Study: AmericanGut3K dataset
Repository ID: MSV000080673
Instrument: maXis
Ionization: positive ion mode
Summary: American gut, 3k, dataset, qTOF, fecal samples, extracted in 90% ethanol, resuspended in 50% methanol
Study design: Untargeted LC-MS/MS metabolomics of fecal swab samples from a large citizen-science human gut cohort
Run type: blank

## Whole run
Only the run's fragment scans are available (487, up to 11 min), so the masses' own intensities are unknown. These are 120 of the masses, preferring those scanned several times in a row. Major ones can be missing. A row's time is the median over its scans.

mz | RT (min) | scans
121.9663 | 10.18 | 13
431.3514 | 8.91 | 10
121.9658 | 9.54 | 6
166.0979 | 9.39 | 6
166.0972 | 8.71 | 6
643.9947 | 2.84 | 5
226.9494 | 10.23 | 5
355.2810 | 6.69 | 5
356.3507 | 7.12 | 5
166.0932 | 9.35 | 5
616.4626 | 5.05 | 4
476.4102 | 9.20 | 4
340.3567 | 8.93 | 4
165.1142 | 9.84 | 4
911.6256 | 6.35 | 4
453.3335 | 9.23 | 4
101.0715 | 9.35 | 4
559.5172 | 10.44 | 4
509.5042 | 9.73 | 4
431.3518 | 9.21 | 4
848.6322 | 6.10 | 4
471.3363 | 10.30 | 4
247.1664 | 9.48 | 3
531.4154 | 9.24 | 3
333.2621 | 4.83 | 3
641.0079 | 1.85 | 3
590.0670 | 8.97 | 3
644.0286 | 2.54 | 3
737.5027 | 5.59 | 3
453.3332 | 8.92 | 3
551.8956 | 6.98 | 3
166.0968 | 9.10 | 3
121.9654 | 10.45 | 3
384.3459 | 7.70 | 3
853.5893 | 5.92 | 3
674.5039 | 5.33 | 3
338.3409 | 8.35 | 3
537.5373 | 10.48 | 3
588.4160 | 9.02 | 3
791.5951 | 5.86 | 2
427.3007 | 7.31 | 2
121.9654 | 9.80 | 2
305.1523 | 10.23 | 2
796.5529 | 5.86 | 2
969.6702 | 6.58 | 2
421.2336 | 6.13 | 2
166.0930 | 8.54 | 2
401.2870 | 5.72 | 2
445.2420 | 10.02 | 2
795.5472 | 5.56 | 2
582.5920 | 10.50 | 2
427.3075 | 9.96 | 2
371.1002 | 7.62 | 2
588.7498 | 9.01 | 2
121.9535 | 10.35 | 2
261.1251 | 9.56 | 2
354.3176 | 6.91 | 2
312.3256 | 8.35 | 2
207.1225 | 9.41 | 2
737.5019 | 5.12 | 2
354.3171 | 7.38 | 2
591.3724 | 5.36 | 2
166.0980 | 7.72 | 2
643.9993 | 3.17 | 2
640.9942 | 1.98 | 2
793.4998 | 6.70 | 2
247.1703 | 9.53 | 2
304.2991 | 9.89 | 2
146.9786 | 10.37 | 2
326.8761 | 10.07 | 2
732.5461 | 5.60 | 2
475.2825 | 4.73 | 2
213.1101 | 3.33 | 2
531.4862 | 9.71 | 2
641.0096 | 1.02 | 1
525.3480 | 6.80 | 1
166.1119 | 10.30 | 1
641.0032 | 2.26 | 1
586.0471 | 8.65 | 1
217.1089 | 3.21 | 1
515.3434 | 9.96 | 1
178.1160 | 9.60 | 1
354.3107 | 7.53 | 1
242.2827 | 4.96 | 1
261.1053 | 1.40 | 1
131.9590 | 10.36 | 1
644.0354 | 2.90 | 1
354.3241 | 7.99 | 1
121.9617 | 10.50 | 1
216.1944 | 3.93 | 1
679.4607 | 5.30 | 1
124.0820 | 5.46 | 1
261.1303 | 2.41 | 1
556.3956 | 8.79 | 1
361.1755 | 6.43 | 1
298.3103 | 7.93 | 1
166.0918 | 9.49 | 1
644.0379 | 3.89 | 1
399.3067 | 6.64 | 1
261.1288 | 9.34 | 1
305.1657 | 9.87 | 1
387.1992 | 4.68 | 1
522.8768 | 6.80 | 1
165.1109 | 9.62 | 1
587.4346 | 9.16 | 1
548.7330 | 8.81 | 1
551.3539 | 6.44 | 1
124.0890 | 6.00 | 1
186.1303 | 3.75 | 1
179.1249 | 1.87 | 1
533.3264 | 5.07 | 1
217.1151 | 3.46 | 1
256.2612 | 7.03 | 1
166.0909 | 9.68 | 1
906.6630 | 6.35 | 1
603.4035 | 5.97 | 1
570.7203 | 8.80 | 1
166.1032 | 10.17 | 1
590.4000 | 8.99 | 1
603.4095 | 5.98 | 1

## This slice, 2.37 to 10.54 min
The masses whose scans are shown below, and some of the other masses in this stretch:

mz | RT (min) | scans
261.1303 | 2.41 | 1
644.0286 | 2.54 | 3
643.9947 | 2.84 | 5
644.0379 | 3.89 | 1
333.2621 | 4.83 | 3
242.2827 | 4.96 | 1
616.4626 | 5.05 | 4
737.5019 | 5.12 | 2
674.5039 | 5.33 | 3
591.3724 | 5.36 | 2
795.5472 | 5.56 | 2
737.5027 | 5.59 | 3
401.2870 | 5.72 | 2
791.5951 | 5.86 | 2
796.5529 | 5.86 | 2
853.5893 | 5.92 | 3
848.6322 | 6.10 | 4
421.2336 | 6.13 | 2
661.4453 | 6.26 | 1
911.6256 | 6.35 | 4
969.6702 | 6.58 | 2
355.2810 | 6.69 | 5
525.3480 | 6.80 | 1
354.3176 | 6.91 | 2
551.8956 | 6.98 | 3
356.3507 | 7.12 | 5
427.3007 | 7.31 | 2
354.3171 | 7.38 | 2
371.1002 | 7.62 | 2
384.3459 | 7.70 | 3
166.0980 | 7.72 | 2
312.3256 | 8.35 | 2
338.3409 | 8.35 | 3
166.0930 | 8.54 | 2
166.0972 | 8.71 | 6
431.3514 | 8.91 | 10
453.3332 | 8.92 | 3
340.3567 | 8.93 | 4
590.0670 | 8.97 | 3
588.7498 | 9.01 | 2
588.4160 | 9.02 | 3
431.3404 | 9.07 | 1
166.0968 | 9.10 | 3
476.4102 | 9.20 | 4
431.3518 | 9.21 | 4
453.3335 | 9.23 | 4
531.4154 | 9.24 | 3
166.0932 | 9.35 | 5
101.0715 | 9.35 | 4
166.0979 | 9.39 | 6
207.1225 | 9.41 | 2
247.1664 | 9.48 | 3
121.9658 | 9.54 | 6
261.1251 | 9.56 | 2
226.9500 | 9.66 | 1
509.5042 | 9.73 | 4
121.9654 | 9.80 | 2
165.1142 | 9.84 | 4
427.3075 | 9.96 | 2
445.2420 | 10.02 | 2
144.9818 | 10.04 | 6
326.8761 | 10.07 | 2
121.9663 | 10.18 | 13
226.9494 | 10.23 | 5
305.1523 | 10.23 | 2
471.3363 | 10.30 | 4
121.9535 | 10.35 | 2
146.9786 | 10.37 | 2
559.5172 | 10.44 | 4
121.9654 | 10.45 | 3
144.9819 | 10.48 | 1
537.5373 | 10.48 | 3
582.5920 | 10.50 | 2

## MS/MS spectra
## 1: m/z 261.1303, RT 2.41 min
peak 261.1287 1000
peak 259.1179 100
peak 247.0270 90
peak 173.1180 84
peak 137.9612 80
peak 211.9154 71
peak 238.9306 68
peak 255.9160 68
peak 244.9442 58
Best ion formula, uncertain: C10H22NaO6+. Another ion of the same compound would help confirm this.

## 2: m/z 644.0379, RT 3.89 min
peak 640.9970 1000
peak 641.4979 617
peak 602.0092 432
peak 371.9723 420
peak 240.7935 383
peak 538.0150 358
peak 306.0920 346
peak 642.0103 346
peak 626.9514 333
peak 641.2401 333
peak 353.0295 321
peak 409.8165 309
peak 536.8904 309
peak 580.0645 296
Best ion formula, uncertain: C23H25BrCl2N7O6+. A better scan would help confirm this.

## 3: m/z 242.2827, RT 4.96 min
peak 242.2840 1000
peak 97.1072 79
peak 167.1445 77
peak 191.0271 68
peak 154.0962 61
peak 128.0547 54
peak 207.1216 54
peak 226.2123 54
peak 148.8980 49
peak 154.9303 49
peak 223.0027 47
Best ion formula, uncertain: C16H36N+. A better scan would help confirm this.

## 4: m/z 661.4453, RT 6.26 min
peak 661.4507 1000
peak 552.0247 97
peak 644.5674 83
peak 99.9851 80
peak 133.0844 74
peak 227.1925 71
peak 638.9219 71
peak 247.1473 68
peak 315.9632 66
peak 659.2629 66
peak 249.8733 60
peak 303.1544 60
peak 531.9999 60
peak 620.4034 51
Best ion formula, uncertain: C33H66NaO11+. Another ion of the same compound would help confirm this.

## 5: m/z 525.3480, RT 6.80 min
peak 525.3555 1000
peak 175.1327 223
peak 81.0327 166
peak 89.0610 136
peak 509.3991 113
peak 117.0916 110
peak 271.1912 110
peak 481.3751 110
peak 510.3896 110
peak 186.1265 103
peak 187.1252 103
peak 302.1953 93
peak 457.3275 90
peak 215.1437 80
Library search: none. No confident formula. Low-mass fragments fit 117.0916 C6H13O2+.

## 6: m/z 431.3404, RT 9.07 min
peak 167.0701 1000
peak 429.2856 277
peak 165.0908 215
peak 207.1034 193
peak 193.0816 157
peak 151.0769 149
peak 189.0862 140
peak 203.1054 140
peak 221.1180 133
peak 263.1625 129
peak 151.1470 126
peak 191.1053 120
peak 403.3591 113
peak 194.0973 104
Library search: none. No confident formula. Low-mass fragments fit 151.1470 C11H19+.

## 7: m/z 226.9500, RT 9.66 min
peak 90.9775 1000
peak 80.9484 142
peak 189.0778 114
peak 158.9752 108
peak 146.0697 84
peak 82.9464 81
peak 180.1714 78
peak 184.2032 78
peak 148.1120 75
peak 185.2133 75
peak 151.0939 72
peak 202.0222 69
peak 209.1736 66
Likely salt cluster ion. A better scan would help confirm this. Confidence 0.89.

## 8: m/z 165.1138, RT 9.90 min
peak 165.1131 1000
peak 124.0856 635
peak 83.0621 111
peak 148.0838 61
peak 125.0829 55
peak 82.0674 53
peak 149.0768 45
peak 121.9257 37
Best ion formula, uncertain: C8H13N4+. A better scan would help confirm this. Confidence 0.88.
Peak assignments:
  165.1131: precursor
  125.0829: C5H9N4+
  124.0856: C6H10N3+

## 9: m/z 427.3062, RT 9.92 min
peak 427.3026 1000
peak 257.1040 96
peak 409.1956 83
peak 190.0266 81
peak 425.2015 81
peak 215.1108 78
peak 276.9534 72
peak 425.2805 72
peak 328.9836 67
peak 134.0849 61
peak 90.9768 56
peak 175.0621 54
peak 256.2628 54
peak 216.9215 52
Best ion formula, uncertain: C25H39N4O2+. A better scan would help confirm this.

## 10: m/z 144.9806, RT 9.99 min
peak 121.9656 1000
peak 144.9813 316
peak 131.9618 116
Likely inorganic or metal-containing ion. Confidence 0.80.

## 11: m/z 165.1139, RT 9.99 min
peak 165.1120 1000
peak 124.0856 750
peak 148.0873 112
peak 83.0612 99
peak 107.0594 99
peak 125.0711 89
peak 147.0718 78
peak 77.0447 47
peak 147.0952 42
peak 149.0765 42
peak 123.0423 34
Best ion formula, uncertain: C8H13N4+. A better scan would help confirm this.

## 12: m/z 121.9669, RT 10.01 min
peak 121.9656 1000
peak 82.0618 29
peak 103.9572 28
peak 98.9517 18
Likely inorganic or metal-containing ion. Confidence 0.80.

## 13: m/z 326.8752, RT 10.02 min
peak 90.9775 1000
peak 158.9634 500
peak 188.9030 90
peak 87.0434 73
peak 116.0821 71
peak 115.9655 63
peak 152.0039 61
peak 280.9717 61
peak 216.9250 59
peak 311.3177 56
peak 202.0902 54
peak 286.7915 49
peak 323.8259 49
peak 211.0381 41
Likely salt cluster ion: C2H4O4Cl2F3Na3K+. Confidence 0.96.

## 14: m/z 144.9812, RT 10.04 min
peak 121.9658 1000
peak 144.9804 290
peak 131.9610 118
Likely inorganic or metal-containing ion. Confidence 0.80.

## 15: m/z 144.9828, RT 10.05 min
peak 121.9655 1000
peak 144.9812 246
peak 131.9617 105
Likely inorganic or metal-containing ion. Confidence 0.80.

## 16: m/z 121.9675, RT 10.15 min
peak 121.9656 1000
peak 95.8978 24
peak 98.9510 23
Likely inorganic or metal-containing ion. A better scan would help confirm this. Confidence 0.69.

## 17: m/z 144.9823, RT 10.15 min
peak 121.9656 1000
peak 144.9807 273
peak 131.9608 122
Likely inorganic or metal-containing ion. Confidence 0.80.

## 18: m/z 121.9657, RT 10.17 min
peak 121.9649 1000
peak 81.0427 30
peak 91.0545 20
Likely inorganic or metal-containing ion. A better scan would help confirm this. Confidence 0.55.

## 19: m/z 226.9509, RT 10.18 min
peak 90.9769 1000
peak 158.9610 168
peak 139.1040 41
Likely salt cluster ion. Confidence 0.97.

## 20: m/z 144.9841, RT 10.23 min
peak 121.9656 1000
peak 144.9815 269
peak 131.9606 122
Best ion formula, uncertain: C5H2N2NaS+. A better scan would help confirm this. Much of the strong signal is not assigned to this ion.

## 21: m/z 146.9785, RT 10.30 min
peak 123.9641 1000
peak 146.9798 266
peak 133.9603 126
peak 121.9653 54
Likely inorganic or metal-containing ion. Confidence 0.80.

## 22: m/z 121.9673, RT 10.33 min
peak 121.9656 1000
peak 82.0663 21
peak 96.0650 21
Likely inorganic or metal-containing ion. A better scan would help confirm this. Confidence 0.64.

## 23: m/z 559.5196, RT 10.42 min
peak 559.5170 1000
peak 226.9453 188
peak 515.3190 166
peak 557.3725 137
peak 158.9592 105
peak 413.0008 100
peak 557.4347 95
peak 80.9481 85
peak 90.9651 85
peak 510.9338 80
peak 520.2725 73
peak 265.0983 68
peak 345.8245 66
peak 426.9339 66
Best ion formula, uncertain: C34H68N2NaO2+. Another ion of the same compound would help confirm this.

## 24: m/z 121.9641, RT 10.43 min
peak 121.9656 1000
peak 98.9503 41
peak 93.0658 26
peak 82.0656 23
Likely inorganic or metal-containing ion. A better scan would help confirm this. Confidence 0.70.

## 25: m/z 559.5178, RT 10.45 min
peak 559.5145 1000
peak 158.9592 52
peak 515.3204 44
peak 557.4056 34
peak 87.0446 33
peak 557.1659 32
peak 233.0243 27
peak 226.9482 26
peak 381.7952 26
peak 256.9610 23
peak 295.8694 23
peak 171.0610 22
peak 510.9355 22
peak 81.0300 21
Best ion formula, uncertain: C34H68N2NaO2+. Another ion of the same compound would help confirm this.

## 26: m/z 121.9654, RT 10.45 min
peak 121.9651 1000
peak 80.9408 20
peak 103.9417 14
Likely inorganic or metal-containing ion. A better scan would help confirm this. Confidence 0.71.

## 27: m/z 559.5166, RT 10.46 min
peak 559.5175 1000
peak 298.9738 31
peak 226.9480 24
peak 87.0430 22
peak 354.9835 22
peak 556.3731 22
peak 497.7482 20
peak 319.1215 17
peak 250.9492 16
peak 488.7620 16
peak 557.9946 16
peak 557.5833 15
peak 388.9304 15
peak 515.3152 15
Best ion formula, uncertain: C34H68N2NaO2+. Another ion of the same compound would help confirm this.

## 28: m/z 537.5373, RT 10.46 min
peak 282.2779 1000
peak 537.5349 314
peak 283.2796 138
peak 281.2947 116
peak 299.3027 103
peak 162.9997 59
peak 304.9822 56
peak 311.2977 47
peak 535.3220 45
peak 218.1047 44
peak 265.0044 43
[M+H]+ of C34H68N2O2; a weak lead is N-[2-(hexadecanoylamino)ethyl]hexadecanamide, CCCCCCCCCCCCCCCC(=O)NCCNC(=O)CCCCCCCCCCCCCCC or something close to it. Confidence 0.66. Likely class: Fatty Acyls.
Peak assignments:
  537.5349: precursor
  282.2779: C18H36NO+
  281.2947: C18H37N2+

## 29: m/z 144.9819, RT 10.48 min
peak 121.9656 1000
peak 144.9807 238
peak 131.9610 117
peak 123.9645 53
Likely inorganic or metal-containing ion. Confidence 0.80.

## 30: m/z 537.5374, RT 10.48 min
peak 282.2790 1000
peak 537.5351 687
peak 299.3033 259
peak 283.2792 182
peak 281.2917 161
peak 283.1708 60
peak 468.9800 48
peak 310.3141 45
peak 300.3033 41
Ion C34H69N2O2+, likely [M+H]+ of C34H68N2O2; structure open. A better scan would help confirm this. Confidence 0.92.
Peak assignments:
  537.5351: precursor
  299.3033: C18H39N2O+
  282.2790: C18H36NO+
Possible structures for C34H68N2O2 [M+H]+ (probability):
  N-[2-(hexadecanoylamino)ethyl]hexadecanamide, CCCCCCCCCCCCCCCC(=O)NCCNC(=O)CCCCCCCCCCCCCCC 0.45
  other 0.55

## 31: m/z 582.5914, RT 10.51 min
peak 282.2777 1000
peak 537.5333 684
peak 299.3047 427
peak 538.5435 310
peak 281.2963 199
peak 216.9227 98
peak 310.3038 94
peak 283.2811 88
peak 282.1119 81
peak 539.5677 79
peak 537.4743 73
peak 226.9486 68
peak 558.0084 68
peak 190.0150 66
Likely N-[2-(hexadecanoylamino)ethyl]octadecanamide, CCCCCCCCCCCCCCCCCC(=O)NCCNC(=O)CCCCCCCCCCCCCCC or a close isomer (C36H72N2O2, [M+NH4]+). Confidence 0.71.
Peak assignments:
  537.5333: C34H69N2O2+
  299.3047: C18H39N2O+
  282.2777: C18H36NO+
  281.2963: C18H37N2+

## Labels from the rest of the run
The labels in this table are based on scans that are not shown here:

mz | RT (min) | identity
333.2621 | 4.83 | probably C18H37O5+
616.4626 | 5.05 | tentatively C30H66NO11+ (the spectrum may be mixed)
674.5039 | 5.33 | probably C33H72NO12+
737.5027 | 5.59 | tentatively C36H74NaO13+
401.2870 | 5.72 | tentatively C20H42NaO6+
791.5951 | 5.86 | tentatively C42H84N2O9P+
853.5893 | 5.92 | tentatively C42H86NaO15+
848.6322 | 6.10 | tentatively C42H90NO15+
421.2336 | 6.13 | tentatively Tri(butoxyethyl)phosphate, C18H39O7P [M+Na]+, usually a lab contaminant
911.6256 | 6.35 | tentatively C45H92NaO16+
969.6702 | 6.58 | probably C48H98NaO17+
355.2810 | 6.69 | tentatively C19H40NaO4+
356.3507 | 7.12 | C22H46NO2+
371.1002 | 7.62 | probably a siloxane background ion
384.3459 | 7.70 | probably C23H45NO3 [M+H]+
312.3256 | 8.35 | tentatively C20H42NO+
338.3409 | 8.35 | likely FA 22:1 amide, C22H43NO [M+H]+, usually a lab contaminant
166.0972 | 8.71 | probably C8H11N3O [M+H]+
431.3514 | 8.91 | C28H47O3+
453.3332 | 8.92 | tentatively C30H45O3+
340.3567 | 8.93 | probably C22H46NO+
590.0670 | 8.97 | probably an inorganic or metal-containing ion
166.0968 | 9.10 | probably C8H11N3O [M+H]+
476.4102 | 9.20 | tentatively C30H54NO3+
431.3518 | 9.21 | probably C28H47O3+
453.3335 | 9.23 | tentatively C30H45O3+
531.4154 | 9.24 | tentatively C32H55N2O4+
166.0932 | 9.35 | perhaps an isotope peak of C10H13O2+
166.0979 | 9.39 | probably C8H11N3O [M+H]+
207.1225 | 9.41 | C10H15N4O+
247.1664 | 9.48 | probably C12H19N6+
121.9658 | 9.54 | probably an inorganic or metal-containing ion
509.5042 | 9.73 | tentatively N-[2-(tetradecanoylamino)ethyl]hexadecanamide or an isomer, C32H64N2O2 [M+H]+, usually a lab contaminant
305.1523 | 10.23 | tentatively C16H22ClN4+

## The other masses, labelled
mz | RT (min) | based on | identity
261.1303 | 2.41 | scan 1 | tentatively C10H22NaO6+
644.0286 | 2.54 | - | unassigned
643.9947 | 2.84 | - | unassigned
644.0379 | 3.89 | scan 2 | tentatively C23H25BrCl2N7O6+
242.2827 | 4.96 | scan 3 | tentatively C16H36N+
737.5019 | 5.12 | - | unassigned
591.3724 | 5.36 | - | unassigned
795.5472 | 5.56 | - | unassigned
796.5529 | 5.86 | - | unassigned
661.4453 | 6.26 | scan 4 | tentatively C33H66NaO11+
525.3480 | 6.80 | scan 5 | unassigned
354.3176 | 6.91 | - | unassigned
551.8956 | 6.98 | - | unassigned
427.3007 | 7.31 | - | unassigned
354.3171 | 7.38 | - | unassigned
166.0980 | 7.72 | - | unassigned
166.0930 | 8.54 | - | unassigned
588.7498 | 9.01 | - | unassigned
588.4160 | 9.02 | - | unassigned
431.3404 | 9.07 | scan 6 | unassigned
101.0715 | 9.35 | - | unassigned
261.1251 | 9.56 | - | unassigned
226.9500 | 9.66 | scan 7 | probably a salt cluster ion
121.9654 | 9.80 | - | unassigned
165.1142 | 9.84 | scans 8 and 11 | tentatively C8H13N4+
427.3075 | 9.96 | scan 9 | tentatively C25H39N4O2+
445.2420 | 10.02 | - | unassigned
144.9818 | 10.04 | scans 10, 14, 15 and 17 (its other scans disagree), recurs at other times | probably an inorganic or metal-containing ion (perhaps background, or a peak's tail)
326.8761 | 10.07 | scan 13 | probably a salt cluster ion
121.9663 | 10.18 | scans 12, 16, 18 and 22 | probably an inorganic or metal-containing ion
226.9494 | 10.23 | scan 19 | probably a salt cluster ion
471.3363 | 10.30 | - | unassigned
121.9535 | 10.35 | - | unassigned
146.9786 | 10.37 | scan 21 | probably an inorganic or metal-containing ion
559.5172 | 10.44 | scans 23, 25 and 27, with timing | probably [M+Na]+ of the molecule that gives 537.5373 (tentatively N-[2-(hexadecanoylamino)ethyl]hexadecanamide or an isomer), usually a lab contaminant
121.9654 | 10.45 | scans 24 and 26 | probably an inorganic or metal-containing ion
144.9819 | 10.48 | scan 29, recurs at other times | probably an inorganic or metal-containing ion (perhaps background, or a peak's tail)
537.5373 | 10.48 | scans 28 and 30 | tentatively N-[2-(hexadecanoylamino)ethyl]hexadecanamide or an isomer, C34H68N2O2 [M+H]+, usually a lab contaminant
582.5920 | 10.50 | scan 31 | likely N-[2-(hexadecanoylamino)ethyl]octadecanamide or an isomer, C36H72N2O2 [M+NH4]+, usually a lab contaminant

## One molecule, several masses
- At 10.48 min, 2 masses probably come from one molecule, tentatively N-[2-(hexadecanoylamino)ethyl]hexadecanamide or an isomer (C34H68N2O2), usually a lab contaminant: 537.5373 [M+H]+ and 559.5172 [M+Na]+.